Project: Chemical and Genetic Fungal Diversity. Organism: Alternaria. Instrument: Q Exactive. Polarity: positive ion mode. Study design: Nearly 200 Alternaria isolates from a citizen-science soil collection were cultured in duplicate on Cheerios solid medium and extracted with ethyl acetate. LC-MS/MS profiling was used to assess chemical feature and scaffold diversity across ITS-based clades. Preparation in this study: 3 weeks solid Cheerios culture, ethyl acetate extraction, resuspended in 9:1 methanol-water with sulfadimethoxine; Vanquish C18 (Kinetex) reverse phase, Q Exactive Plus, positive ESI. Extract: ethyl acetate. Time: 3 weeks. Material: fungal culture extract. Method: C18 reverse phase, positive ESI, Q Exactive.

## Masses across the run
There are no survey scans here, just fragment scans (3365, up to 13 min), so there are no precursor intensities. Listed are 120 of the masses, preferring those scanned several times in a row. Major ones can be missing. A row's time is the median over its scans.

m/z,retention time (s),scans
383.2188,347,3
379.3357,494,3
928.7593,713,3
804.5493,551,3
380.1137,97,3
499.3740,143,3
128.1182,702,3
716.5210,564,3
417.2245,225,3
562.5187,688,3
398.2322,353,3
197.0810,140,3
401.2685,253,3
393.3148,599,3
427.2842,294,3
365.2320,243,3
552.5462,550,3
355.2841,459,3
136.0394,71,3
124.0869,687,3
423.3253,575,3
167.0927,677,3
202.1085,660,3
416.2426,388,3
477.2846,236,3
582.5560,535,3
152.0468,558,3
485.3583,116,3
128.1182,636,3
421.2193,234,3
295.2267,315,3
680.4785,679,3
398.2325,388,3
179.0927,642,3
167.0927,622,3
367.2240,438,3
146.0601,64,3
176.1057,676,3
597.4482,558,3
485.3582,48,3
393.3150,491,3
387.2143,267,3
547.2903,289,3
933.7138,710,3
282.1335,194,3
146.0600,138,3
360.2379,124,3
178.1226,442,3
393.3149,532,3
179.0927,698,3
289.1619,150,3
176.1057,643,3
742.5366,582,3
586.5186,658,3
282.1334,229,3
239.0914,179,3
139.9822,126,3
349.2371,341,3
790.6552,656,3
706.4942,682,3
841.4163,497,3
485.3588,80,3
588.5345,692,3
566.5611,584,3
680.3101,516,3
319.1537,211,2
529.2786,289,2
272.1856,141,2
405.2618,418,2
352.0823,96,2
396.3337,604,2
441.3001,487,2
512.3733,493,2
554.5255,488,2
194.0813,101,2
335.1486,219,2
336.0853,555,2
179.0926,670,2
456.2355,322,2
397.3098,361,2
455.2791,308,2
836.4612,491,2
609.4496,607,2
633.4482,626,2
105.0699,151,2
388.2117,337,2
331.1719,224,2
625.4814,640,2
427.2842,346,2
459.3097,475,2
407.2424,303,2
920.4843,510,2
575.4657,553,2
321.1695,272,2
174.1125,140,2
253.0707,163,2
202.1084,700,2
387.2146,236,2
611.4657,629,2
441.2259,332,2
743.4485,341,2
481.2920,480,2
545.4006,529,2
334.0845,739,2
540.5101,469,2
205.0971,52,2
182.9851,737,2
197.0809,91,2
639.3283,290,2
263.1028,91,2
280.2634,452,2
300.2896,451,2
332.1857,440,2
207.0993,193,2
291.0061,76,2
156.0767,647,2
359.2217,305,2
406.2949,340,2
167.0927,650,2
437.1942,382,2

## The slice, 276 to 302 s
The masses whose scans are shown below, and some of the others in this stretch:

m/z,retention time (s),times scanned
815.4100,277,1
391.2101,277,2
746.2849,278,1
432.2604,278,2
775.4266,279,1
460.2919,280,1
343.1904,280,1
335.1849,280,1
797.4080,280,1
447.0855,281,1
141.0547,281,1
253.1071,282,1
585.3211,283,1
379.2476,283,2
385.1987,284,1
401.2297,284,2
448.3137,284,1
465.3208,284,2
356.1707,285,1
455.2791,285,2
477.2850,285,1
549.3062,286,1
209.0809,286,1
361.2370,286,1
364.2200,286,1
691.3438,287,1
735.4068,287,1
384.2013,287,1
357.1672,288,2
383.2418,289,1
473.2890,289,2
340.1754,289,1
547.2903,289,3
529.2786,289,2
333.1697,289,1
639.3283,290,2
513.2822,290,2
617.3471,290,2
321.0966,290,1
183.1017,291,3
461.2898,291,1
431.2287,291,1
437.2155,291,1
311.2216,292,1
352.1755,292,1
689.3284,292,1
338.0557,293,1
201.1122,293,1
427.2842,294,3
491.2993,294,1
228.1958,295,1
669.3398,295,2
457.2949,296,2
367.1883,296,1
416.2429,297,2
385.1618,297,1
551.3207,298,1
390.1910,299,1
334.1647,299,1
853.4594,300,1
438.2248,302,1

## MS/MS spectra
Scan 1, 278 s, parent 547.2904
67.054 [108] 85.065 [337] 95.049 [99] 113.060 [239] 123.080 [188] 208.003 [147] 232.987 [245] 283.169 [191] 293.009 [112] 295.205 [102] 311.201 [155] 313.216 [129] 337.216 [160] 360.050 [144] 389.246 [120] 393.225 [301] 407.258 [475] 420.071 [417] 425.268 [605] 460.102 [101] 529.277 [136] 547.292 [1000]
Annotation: C30H43O9+; most likely C30H42O9 as [M+H]+. No structure assigned. This scan alone may not settle the call. Confidence 0.71.
Assigned peaks: 67.054 C5H7+; 85.065 C5H9O+; 95.049 C6H7O+; 113.060 C6H9O2+; 123.080 C8H11O+; 283.169 C19H23O2+; 295.205 C21H27O+; 311.201 C21H27O2+; 313.216 C21H29O2+; 337.216 C23H29O2+; 389.246 C27H33O2+; 407.258 C27H35O3+ (C3H8O6 lost); 425.268 C27H37O4+ (C3H6O5 lost); 547.292 C30H43O9+ (precursor)

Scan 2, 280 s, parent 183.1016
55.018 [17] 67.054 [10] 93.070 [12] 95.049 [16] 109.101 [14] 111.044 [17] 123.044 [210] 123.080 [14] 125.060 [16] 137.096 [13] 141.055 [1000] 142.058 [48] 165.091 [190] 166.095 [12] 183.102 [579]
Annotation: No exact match. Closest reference: 2-Methyl-5-(prop-1-en-2-yl)cyclohex-3-enone, C=C(C)C1C=CC(C)C(=O)C1 ([M+H]+ 151.1117), shifted by +31.9898 (+O2). That gives C10H14O3 ([M+H]+). Likely change: two more oxygens. The scaffold is a hypothesis.
Assigned peaks: 93.070 C7H9+ (C3H6O3 lost); 95.049 C6H7O+ (C4H8O2 lost); 109.101 C8H13+ (C2H2O3 lost); 123.044 C7H7O2+ (C3H8O lost); 123.080 C8H11O+ (C2H4O2 lost); 125.060 C7H9O2+ (C3H6O lost); 141.055 C7H9O3+ (C3H6 lost); 165.091 C10H13O2+ (H2O lost); 183.102 C10H15O3+ (precursor)

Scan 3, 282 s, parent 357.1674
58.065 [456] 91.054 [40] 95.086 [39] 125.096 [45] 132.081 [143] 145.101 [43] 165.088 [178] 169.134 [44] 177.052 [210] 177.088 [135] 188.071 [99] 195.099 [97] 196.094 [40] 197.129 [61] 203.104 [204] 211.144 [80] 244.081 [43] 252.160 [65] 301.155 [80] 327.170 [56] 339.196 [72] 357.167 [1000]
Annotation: Ion formula C19H26NaO5+; adduct and structure open. This scan alone may not settle the call.

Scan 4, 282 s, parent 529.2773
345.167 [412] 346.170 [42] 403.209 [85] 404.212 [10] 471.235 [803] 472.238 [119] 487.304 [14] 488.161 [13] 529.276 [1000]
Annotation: Appears at about the same time as scan 1, and the two masses fit one molecule, C30H42O9, as [M+H]+ there and [M+H-H2O]+ here. Going by this scan only: C28H42NaO8+; most likely C28H42O8 as [M+Na]+. No structure assigned. Confidence 0.78.
Assigned peaks: 345.167 C18H26NaO5+ (C10H16O3 lost); 403.209 C21H32NaO6+ (C7H10O2 lost); 471.235 C25H36NaO7+ (C3H6O lost); 529.276 C28H42NaO8+ (precursor)

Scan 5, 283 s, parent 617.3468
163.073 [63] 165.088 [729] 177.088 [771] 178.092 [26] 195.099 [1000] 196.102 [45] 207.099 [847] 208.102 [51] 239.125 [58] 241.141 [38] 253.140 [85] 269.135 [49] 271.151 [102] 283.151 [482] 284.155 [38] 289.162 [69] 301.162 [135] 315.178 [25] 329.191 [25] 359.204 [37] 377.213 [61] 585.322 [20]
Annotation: Ion formula probably C23H45N12O8+. Confidence 0.60.
Assigned peaks: 163.073 C6H7N6+; 165.088 C6H9N6+; 177.088 C7H9N6+; 195.099 C7H11N6O+; 207.099 C8H11N6O+; 239.125 C9H15N6O2+; 253.140 C10H17N6O2+; 269.135 C10H17N6O3+; 271.151 C10H19N6O3+; 283.151 C11H19N6O3+; 289.162 C10H21N6O4+; 301.162 C11H21N6O4+; 377.213 C14H29N6O6+
Candidates for C23H44N12O8 [M+H]+, with the chance of each: 0.21 COCN(COC)c1nc(NCNc2nc(N(COC)COC)nc(N(COC)COC)n2)nc(N(COC)COC)n1; 0.79 none of these

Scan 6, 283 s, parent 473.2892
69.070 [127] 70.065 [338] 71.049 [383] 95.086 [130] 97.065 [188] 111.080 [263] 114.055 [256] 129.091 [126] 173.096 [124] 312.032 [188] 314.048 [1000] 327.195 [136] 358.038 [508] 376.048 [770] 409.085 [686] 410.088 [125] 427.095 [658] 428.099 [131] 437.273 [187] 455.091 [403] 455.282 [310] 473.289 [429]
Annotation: Fragments with one fitting formula: 129.091 C7H13O2+, 114.055 C5H8NO2+, 111.080 C7H11O+, 97.065 C6H9O+, 95.086 C7H11+, 71.049 C4H7O+, 70.065 C4H8N+, 69.070 C5H9+. Often a marker: 70.065 (proline immonium); isomers are possible.

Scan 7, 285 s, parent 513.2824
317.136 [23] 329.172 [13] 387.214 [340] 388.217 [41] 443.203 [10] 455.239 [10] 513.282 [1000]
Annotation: C28H42NaO7+; most likely C28H42O7 as [M+Na]+. No structure assigned. Confidence 0.78.
Assigned peaks: 317.136 C16H22NaO5+ (C12H20O2 lost); 387.214 C21H32NaO5+ (C7H10O2 lost); 513.282 C28H42NaO7+ (precursor)

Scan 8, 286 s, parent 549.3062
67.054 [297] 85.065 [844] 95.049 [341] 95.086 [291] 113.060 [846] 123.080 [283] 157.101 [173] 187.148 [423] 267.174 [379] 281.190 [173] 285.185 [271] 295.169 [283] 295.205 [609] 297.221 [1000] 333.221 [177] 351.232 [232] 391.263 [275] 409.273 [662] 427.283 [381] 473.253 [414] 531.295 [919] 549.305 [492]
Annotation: C30H45O9+; most likely C30H44O9 as [M+H]+. No structure assigned. Confidence 0.84. Likely class: Steroids and steroid derivatives.
Assigned peaks: 67.054 C5H7+; 85.065 C5H9O+; 95.049 C6H7O+; 95.086 C7H11+; 113.060 C6H9O2+; 123.080 C8H11O+; 157.101 C12H13+; 187.148 C14H19+; 267.174 C19H23O+; 281.190 C20H25O+; 285.185 C19H25O2+; 295.169 C20H23O2+; 295.205 C21H27O+; 297.221 C21H29O+; 351.232 C24H31O2+ (C6H14O7 lost); 391.263 C27H35O2+; 409.273 C27H37O3+ (C3H8O6 lost); 427.283 C27H39O4+ (C3H6O5 lost); 473.253 C27H37O7+ (C3H8O2 lost); 531.295 C30H43O8+ (H2O lost); 549.305 C30H45O9+ (precursor)

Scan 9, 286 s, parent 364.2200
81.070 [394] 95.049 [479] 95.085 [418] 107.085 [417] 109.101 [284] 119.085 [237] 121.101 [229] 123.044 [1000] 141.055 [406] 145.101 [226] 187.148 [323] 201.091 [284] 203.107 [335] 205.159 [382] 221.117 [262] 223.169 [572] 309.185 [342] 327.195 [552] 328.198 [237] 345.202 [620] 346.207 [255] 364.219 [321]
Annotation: C21H31O5+; most likely C21H30O5 as [M+H]+. No structure assigned. What was isolated is the M+1 isotope of that ion. Confidence 0.82.

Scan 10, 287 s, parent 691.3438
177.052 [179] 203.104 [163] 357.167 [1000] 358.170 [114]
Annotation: Ion formula probably C38H52NaO10+. Another ion of the same compound would help confirm this. Confidence 0.58.
Assigned peaks: 177.052 C8H10NaO3+; 203.104 C11H16NaO2+; 357.167 C19H26NaO5+

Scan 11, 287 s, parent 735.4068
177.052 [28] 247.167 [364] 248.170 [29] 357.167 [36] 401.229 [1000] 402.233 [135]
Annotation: C41H60NaO10+; most likely C41H60O10 as [M+Na]+. No structure assigned. Another ion of the same compound would help confirm this. Confidence 0.71.
Assigned peaks: 247.167 C14H24NaO2+; 401.229 C22H34NaO5+

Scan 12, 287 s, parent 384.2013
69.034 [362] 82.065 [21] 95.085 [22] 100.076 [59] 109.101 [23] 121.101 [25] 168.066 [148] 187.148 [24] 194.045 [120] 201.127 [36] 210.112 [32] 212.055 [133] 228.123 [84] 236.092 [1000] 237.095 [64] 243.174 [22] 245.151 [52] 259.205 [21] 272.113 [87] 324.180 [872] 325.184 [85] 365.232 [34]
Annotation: Ion formula probably C19H30NO7+. Confidence 0.65.
Assigned peaks: 69.034 C4H5O+; 100.076 C5H10NO+; 168.066 C8H10NO3+; 194.045 C9H8NO4+ (C10H22O3 lost); 212.055 C9H10NO5+ (C10H20O2 lost); 228.123 C11H18NO4+ (C8H12O3 lost); 236.092 C12H14NO4+ (C7H16O3 lost); 272.113 C12H18NO6+ (C7H12O lost); 324.180 C17H26NO5+ (C2H4O2 lost)

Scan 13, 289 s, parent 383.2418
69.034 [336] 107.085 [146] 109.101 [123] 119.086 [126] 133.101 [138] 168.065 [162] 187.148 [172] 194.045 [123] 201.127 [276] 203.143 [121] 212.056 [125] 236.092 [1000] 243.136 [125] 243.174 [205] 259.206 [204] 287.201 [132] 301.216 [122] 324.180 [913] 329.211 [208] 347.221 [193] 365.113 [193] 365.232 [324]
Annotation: C21H35O6+; most likely C21H34O6 as [M+H]+. No structure assigned. This scan alone may not settle the call. Confidence 0.88.
Assigned peaks: 69.034 C4H5O+; 107.085 C8H11+; 109.101 C8H13+; 119.086 C9H11+; 133.101 C10H13+; 187.148 C14H19+ (C7H16O6 lost); 201.127 C14H17O+; 203.143 C14H19O+ (C7H16O5 lost); 259.206 C18H27O+ (C3H8O5 lost); 287.201 C19H27O2+; 301.216 C20H29O2+; 329.211 C21H29O3+ (3 H2O lost); 347.221 C21H31O4+ (2 H2O lost); 365.232 C21H33O5+ (H2O lost)

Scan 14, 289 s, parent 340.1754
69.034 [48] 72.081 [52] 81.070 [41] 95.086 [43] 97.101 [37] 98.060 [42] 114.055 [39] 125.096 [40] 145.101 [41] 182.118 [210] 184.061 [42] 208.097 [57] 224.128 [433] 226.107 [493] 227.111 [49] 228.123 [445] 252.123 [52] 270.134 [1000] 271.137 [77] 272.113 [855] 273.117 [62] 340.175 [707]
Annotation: Ion formula probably C17H26NO6+. Confidence 0.65.
Assigned peaks: 69.034 C4H5O+; 72.081 C4H10N+; 81.070 C6H9+; 95.086 C7H11+; 98.060 C5H8NO+; 125.096 C8H13O+; 145.101 C11H13+ (C6H13NO6 lost); 182.118 C10H16NO2+ (C7H10O4 lost); 184.061 C8H10NO4+ (C9H16O2 lost); 208.097 C11H14NO3+ (C6H12O3 lost); 224.128 C12H18NO3+ (C5H8O3 lost); 226.107 C11H16NO4+ (C6H10O2 lost); 228.123 C11H18NO4+ (C6H8O2 lost); 252.123 C13H18NO4+ (C4H8O2 lost); 270.134 C13H20NO5+ (C4H6O lost); 272.113 C12H18NO6+ (C5H8 lost); 340.175 C17H26NO6+ (precursor)

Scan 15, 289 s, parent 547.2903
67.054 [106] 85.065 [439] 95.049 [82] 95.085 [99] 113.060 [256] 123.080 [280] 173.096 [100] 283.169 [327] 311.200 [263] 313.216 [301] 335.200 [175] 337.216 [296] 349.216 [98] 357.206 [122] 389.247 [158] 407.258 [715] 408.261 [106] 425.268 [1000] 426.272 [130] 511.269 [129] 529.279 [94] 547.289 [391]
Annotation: Ion formula probably C30H43O9+. Confidence 0.59.
Assigned peaks: 67.054 C5H7+; 85.065 C5H9O+; 95.049 C6H7O+; 95.085 C7H11+; 113.060 C6H9O2+; 123.080 C8H11O+; 173.096 C12H13O+; 283.169 C19H23O2+; 311.200 C21H27O2+; 313.216 C21H29O2+; 335.200 C23H27O2+; 337.216 C23H29O2+; 349.216 C24H29O2+ (C6H14O7 lost); 357.206 C22H29O4+ (C8H14O5 lost); 389.247 C27H33O2+; 407.258 C27H35O3+ (C3H8O6 lost); 425.268 C27H37O4+ (C3H6O5 lost); 511.269 C30H39O7+ (2 H2O lost); 529.279 C30H41O8+ (H2O lost); 547.289 C30H43O9+ (precursor)

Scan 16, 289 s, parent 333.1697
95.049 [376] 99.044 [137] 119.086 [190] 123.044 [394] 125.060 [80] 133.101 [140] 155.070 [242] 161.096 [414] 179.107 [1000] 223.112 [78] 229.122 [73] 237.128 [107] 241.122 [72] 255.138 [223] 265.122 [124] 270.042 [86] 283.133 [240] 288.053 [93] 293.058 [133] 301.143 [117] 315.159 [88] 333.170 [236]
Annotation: Ion formula C19H25O5+; adduct and structure open. Confidence 0.99.
Assigned peaks: 95.049 C6H7O+; 99.044 C5H7O2+; 119.086 C9H11+; 123.044 C7H7O2+; 125.060 C7H9O2+; 133.101 C10H13+; 155.070 C8H11O3+ (C11H14O2 lost); 161.096 C11H13O+ (C8H12O4 lost); 179.107 C11H15O2+ (C8H10O3 lost); 223.112 C16H15O+; 229.122 C15H17O2+ (C4H8O3 lost); 237.128 C17H17O+; 241.122 C16H17O2+ (C3H8O3 lost); 255.138 C17H19O2+ (C2H6O3 lost); 265.122 C18H17O2+; 283.133 C18H19O3+; 301.143 C18H21O4+ (CH4O lost); 315.159 C19H23O4+ (H2O lost); 333.170 C19H25O5+ (precursor)

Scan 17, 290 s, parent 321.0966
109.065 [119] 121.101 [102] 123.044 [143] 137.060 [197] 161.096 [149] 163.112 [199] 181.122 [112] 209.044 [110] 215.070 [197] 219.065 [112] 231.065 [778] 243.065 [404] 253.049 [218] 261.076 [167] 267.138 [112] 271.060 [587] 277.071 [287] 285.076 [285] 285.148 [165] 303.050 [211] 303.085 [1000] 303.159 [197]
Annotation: C16H17O7+; most likely C16H16O7 as [M+H]+. No structure assigned. Confidence 0.90.
Assigned peaks: 109.065 C7H9O+; 121.101 C9H13+ (C7H4O7 lost); 123.044 C7H7O2+ (C9H10O5 lost); 137.060 C8H9O2+ (C8H8O5 lost); 161.096 C11H13O+ (C5H4O6 lost); 209.044 C10H9O5+ (C6H8O2 lost); 215.070 C13H11O3+ (C3H6O4 lost); 219.065 C12H11O4+ (C4H6O3 lost); 231.065 C13H11O4+ (C3H6O3 lost); 243.065 C14H11O4+ (C2H6O3 lost); 253.049 C15H9O4+; 261.076 C14H13O5+ (C2H4O2 lost); 271.060 C15H11O5+; 277.071 C14H13O6+ (C2H4O lost); 285.076 C16H13O5+ (2 H2O lost)

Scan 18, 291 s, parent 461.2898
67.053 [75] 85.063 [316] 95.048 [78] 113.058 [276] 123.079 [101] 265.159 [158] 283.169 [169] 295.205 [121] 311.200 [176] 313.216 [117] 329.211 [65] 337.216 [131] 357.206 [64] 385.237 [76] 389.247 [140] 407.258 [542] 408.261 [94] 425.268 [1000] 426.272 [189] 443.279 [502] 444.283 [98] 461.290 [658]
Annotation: C27H41O6+; most likely C27H40O6 as [M+H]+. No structure assigned. Confidence 0.76.
Assigned peaks: 283.169 C19H23O2+ (C8H18O4 lost); 295.205 C21H27O+ (C6H14O5 lost); 311.200 C21H27O2+ (C6H14O4 lost); 313.216 C21H29O2+ (C6H12O4 lost); 329.211 C21H29O3+ (C6H12O3 lost); 357.206 C22H29O4+ (C5H12O2 lost); 385.237 C24H33O4+ (C3H8O2 lost); 389.247 C27H33O2+; 407.258 C27H35O3+ (3 H2O lost); 425.268 C27H37O4+ (2 H2O lost); 443.279 C27H39O5+ (H2O lost); 461.290 C27H41O6+ (precursor)

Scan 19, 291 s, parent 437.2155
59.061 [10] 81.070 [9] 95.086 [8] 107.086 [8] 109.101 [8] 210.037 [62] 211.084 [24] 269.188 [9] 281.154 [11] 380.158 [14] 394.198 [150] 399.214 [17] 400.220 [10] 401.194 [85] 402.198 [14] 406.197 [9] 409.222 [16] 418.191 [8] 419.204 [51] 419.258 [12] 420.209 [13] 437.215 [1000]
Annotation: Ion formula probably C21H34NaO8+. Another ion of the same compound would help confirm this.

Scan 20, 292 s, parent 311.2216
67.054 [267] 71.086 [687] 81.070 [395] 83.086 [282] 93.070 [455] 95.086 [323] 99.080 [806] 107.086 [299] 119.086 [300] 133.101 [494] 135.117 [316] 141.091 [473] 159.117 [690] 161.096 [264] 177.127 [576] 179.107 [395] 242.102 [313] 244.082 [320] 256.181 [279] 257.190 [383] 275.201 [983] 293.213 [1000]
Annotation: Ion formula C18H31O4+; adduct and structure open. Confidence 1.00.
Assigned peaks: 67.054 C5H7+; 71.086 C5H11+; 81.070 C6H9+; 83.086 C6H11+; 93.070 C7H9+; 95.086 C7H11+; 99.080 C6H11O+; 107.086 C8H11+; 119.086 C9H11+ (C9H20O4 lost); 133.101 C10H13+ (C8H18O4 lost); 135.117 C10H15+ (C8H16O4 lost); 141.091 C8H13O2+ (C10H18O2 lost); 159.117 C12H15+; 161.096 C11H13O+; 177.127 C12H17O+ (C6H14O3 lost); 179.107 C11H15O2+ (C7H16O2 lost); 257.190 C18H25O+ (3 H2O lost); 275.201 C18H27O2+ (2 H2O lost)

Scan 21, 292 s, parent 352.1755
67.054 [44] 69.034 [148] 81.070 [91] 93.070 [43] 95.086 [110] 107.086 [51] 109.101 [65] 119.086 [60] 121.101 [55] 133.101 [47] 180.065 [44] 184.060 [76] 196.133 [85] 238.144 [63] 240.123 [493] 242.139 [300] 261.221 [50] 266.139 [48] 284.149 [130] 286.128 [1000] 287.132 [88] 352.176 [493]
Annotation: Ion formula probably C18H26NO6+. Confidence 0.65.
Assigned peaks: 67.054 C5H7+; 69.034 C4H5O+; 81.070 C6H9+; 93.070 C7H9+; 95.086 C7H11+; 107.086 C8H11+; 109.101 C8H13+; 119.086 C9H11+; 121.101 C9H13+; 133.101 C10H13+; 180.065 C9H10NO3+ (C9H16O3 lost); 184.060 C8H10NO4+ (C10H16O2 lost); 196.133 C11H18NO2+ (C7H8O4 lost); 238.144 C13H20NO3+ (C5H6O3 lost); 240.123 C12H18NO4+ (C6H8O2 lost); 242.139 C12H20NO4+ (C6H6O2 lost); 266.139 C14H20NO4+ (C4H6O2 lost); 284.149 C14H22NO5+ (C4H4O lost); 286.128 C13H20NO6+ (C5H6 lost); 352.176 C18H26NO6+ (precursor)

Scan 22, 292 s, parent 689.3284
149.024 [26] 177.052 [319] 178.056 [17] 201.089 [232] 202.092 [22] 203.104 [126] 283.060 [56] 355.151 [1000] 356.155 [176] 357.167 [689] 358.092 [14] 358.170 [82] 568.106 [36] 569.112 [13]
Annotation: Ion formula probably C38H50NaO10+. Another ion of the same compound would help confirm this. Confidence 0.52.
Assigned peaks: 177.052 C8H10NaO3+; 201.089 C11H14NaO2+; 203.104 C11H16NaO2+; 283.060 C16H11O5+; 355.151 C19H24NaO5+; 357.167 C19H26NaO5+

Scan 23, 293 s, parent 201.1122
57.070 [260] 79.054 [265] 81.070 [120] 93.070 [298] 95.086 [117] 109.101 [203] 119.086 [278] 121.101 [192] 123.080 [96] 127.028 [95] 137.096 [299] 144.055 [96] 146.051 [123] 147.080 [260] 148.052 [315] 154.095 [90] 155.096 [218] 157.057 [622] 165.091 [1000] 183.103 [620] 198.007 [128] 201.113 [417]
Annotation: C10H17O4+; most likely C10H16O4 as [M+H]+. No structure assigned. Confidence 0.79.
Assigned peaks: 57.070 C4H9+ (C6H8O4 lost); 79.054 C6H7+ (C4H10O4 lost); 81.070 C6H9+ (C4H8O4 lost); 93.070 C7H9+ (C3H8O4 lost); 95.086 C7H11+ (C3H6O4 lost); 109.101 C8H13+ (C2H4O4 lost); 119.086 C9H11+; 121.101 C9H13+ (CH4O4 lost); 123.080 C8H11O+ (C2H6O3 lost); 137.096 C9H13O+ (CH2O2 + H2O lost); 147.080 C10H11O+ (3 H2O lost); 165.091 C10H13O2+ (2 H2O lost); 201.113 C10H17O4+ (precursor)

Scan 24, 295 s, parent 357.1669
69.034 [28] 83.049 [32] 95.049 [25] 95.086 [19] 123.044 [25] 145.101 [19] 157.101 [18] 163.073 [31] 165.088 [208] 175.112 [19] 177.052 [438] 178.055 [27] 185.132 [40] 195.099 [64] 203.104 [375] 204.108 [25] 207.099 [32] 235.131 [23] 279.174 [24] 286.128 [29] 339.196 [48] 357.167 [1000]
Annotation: C19H26NaO5+; most likely C19H26O5 as [M+Na]+. No structure assigned. Confidence 0.96.
Assigned peaks: 69.034 C4H5O+; 83.049 C5H7O+; 95.049 C6H7O+; 95.086 C7H11+; 123.044 C7H7O2+; 145.101 C11H13+; 157.101 C12H13+; 163.073 C8H12NaO2+ (C11H14O3 lost); 165.088 C8H14NaO2+ (C11H12O3 lost); 175.112 C12H15O+ (C7H11NaO4 lost); 177.052 C8H10NaO3+ (C11H16O2 lost); 185.132 C14H17+ (C5H9NaO5 lost); 195.099 C9H16NaO3+ (C10H10O2 lost); 203.104 C11H16NaO2+ (C8H10O3 lost); 207.099 C10H16NaO3+ (C9H10O2 lost); 357.167 C19H26NaO5+ (precursor)

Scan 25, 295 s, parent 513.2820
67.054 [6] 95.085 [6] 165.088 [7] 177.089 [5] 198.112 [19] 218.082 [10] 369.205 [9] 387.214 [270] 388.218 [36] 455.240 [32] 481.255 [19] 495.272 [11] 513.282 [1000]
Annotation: C28H42NaO7+; most likely C28H42O7 as [M+Na]+. No structure assigned. Confidence 0.99. Likely class: Steroids and steroid derivatives.
Assigned peaks: 387.214 C21H32NaO5+ (C7H10O2 lost); 455.240 C25H36NaO6+ (C3H6O lost); 481.255 C27H38NaO6+ (CH4O lost); 495.272 C28H40NaO6+ (H2O lost); 513.282 C28H42NaO7+ (precursor)

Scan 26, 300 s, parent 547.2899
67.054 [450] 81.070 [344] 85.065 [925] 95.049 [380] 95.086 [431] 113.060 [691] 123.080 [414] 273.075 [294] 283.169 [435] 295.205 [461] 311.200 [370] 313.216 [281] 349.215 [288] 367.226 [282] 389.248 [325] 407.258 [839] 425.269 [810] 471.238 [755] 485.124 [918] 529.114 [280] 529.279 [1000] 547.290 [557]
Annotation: Ion formula C30H43O9+; adduct and structure open. Confidence 0.94.
Assigned peaks: 67.054 C5H7+; 81.070 C6H9+; 85.065 C5H9O+; 95.049 C6H7O+; 95.086 C7H11+; 113.060 C6H9O2+; 123.080 C8H11O+; 273.075 C15H13O5+; 283.169 C19H23O2+; 295.205 C21H27O+; 311.200 C21H27O2+; 313.216 C21H29O2+; 349.215 C24H29O2+ (C6H14O7 lost); 367.226 C24H31O3+ (C6H12O6 lost); 389.248 C27H33O2+; 407.258 C27H35O3+ (C3H8O6 lost); 425.269 C27H37O4+ (C3H6O5 lost); 471.238 C27H35O7+ (C3H8O2 lost); 529.279 C30H41O8+ (H2O lost); 547.290 C30H43O9+ (precursor)

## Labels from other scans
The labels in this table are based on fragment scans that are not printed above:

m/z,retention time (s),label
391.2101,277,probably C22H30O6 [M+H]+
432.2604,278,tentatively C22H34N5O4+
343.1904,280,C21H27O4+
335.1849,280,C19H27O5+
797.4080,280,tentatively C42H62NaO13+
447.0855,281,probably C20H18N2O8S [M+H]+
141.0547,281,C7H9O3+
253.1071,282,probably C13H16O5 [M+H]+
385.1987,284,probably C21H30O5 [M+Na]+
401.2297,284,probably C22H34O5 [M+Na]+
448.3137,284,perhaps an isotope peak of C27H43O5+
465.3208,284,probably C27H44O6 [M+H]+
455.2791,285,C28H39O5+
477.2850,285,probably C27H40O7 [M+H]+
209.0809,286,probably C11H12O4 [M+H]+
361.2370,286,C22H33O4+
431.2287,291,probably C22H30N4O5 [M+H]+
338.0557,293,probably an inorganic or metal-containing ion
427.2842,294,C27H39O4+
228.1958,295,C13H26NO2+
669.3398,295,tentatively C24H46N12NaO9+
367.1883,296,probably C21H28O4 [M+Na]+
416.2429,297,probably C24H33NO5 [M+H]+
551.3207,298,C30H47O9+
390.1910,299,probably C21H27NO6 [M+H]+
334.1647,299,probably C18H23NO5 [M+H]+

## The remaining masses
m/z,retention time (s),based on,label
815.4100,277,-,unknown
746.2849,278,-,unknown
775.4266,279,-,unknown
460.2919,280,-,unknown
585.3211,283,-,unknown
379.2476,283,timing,probably [M+H]+ of the molecule that gives 401.2297 (C22H34O5)
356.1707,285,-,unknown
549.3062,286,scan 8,probably C30H44O9 [M+H]+
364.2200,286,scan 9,perhaps an isotope peak of C21H31O5+
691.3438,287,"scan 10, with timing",probably [2M+Na]+ of the molecule that gives 357.1672 (C19H26O5)
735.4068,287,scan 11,probably C41H60O10 [M+Na]+
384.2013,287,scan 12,tentatively C19H30NO7+
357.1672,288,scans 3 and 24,probably C19H26O5 [M+Na]+
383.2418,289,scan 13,probably C21H34O6 [M+H]+
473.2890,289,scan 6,unknown
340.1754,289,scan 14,tentatively C17H26NO6+
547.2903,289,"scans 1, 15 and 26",probably C30H42O9 [M+H]+
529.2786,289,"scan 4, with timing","probably C28H42O8 [M+Na]+, though it may just be [M+H-H2O]+ of the molecule that gives 547.2903 (C30H42O9)"
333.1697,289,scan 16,C19H25O5+
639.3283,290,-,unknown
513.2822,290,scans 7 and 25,probably C28H42O7 [M+Na]+
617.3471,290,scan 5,tentatively C23H45N12O8+
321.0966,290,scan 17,probably C16H16O7 [M+H]+
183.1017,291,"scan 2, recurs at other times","probably C10H14O3 [M+H]+ (perhaps background, or a peak's tail)"
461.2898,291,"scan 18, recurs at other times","probably C27H40O6 [M+H]+ (perhaps background, or a peak's tail)"
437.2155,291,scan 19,tentatively C21H34NaO8+
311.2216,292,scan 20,C18H31O4+
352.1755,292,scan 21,tentatively C18H26NO6+
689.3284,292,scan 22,tentatively C38H50NaO10+
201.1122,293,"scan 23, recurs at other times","probably C10H16O4 [M+H]+ (perhaps background, or a peak's tail)"
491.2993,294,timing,probably [M+H]+ of the molecule that gives 513.2822 (C28H42O7)
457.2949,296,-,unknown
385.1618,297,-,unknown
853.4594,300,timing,probably [2M+Na]+ of the molecule that gives 416.2429 (C24H33NO5)
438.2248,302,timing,probably [M+Na]+ of the molecule that gives 416.2429 (C24H33NO5)

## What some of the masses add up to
- At 284 s, 2 masses probably come from one molecule, C22H34O5: 401.2297 [M+Na]+ and 379.2476 [M+H]+.
- At 288 s, 2 masses probably come from one molecule, C19H26O5: 357.1672 [M+Na]+ and 691.3438 [2M+Na]+.
- At 290 s, 2 masses probably come from one molecule, C28H42O7: 513.2822 [M+Na]+ and 491.2993 [M+H]+.
- At 297 s, 3 masses probably come from one molecule, C24H33NO5: 416.2429 [M+H]+, 438.2248 [M+Na]+ and 853.4594 [2M+Na]+.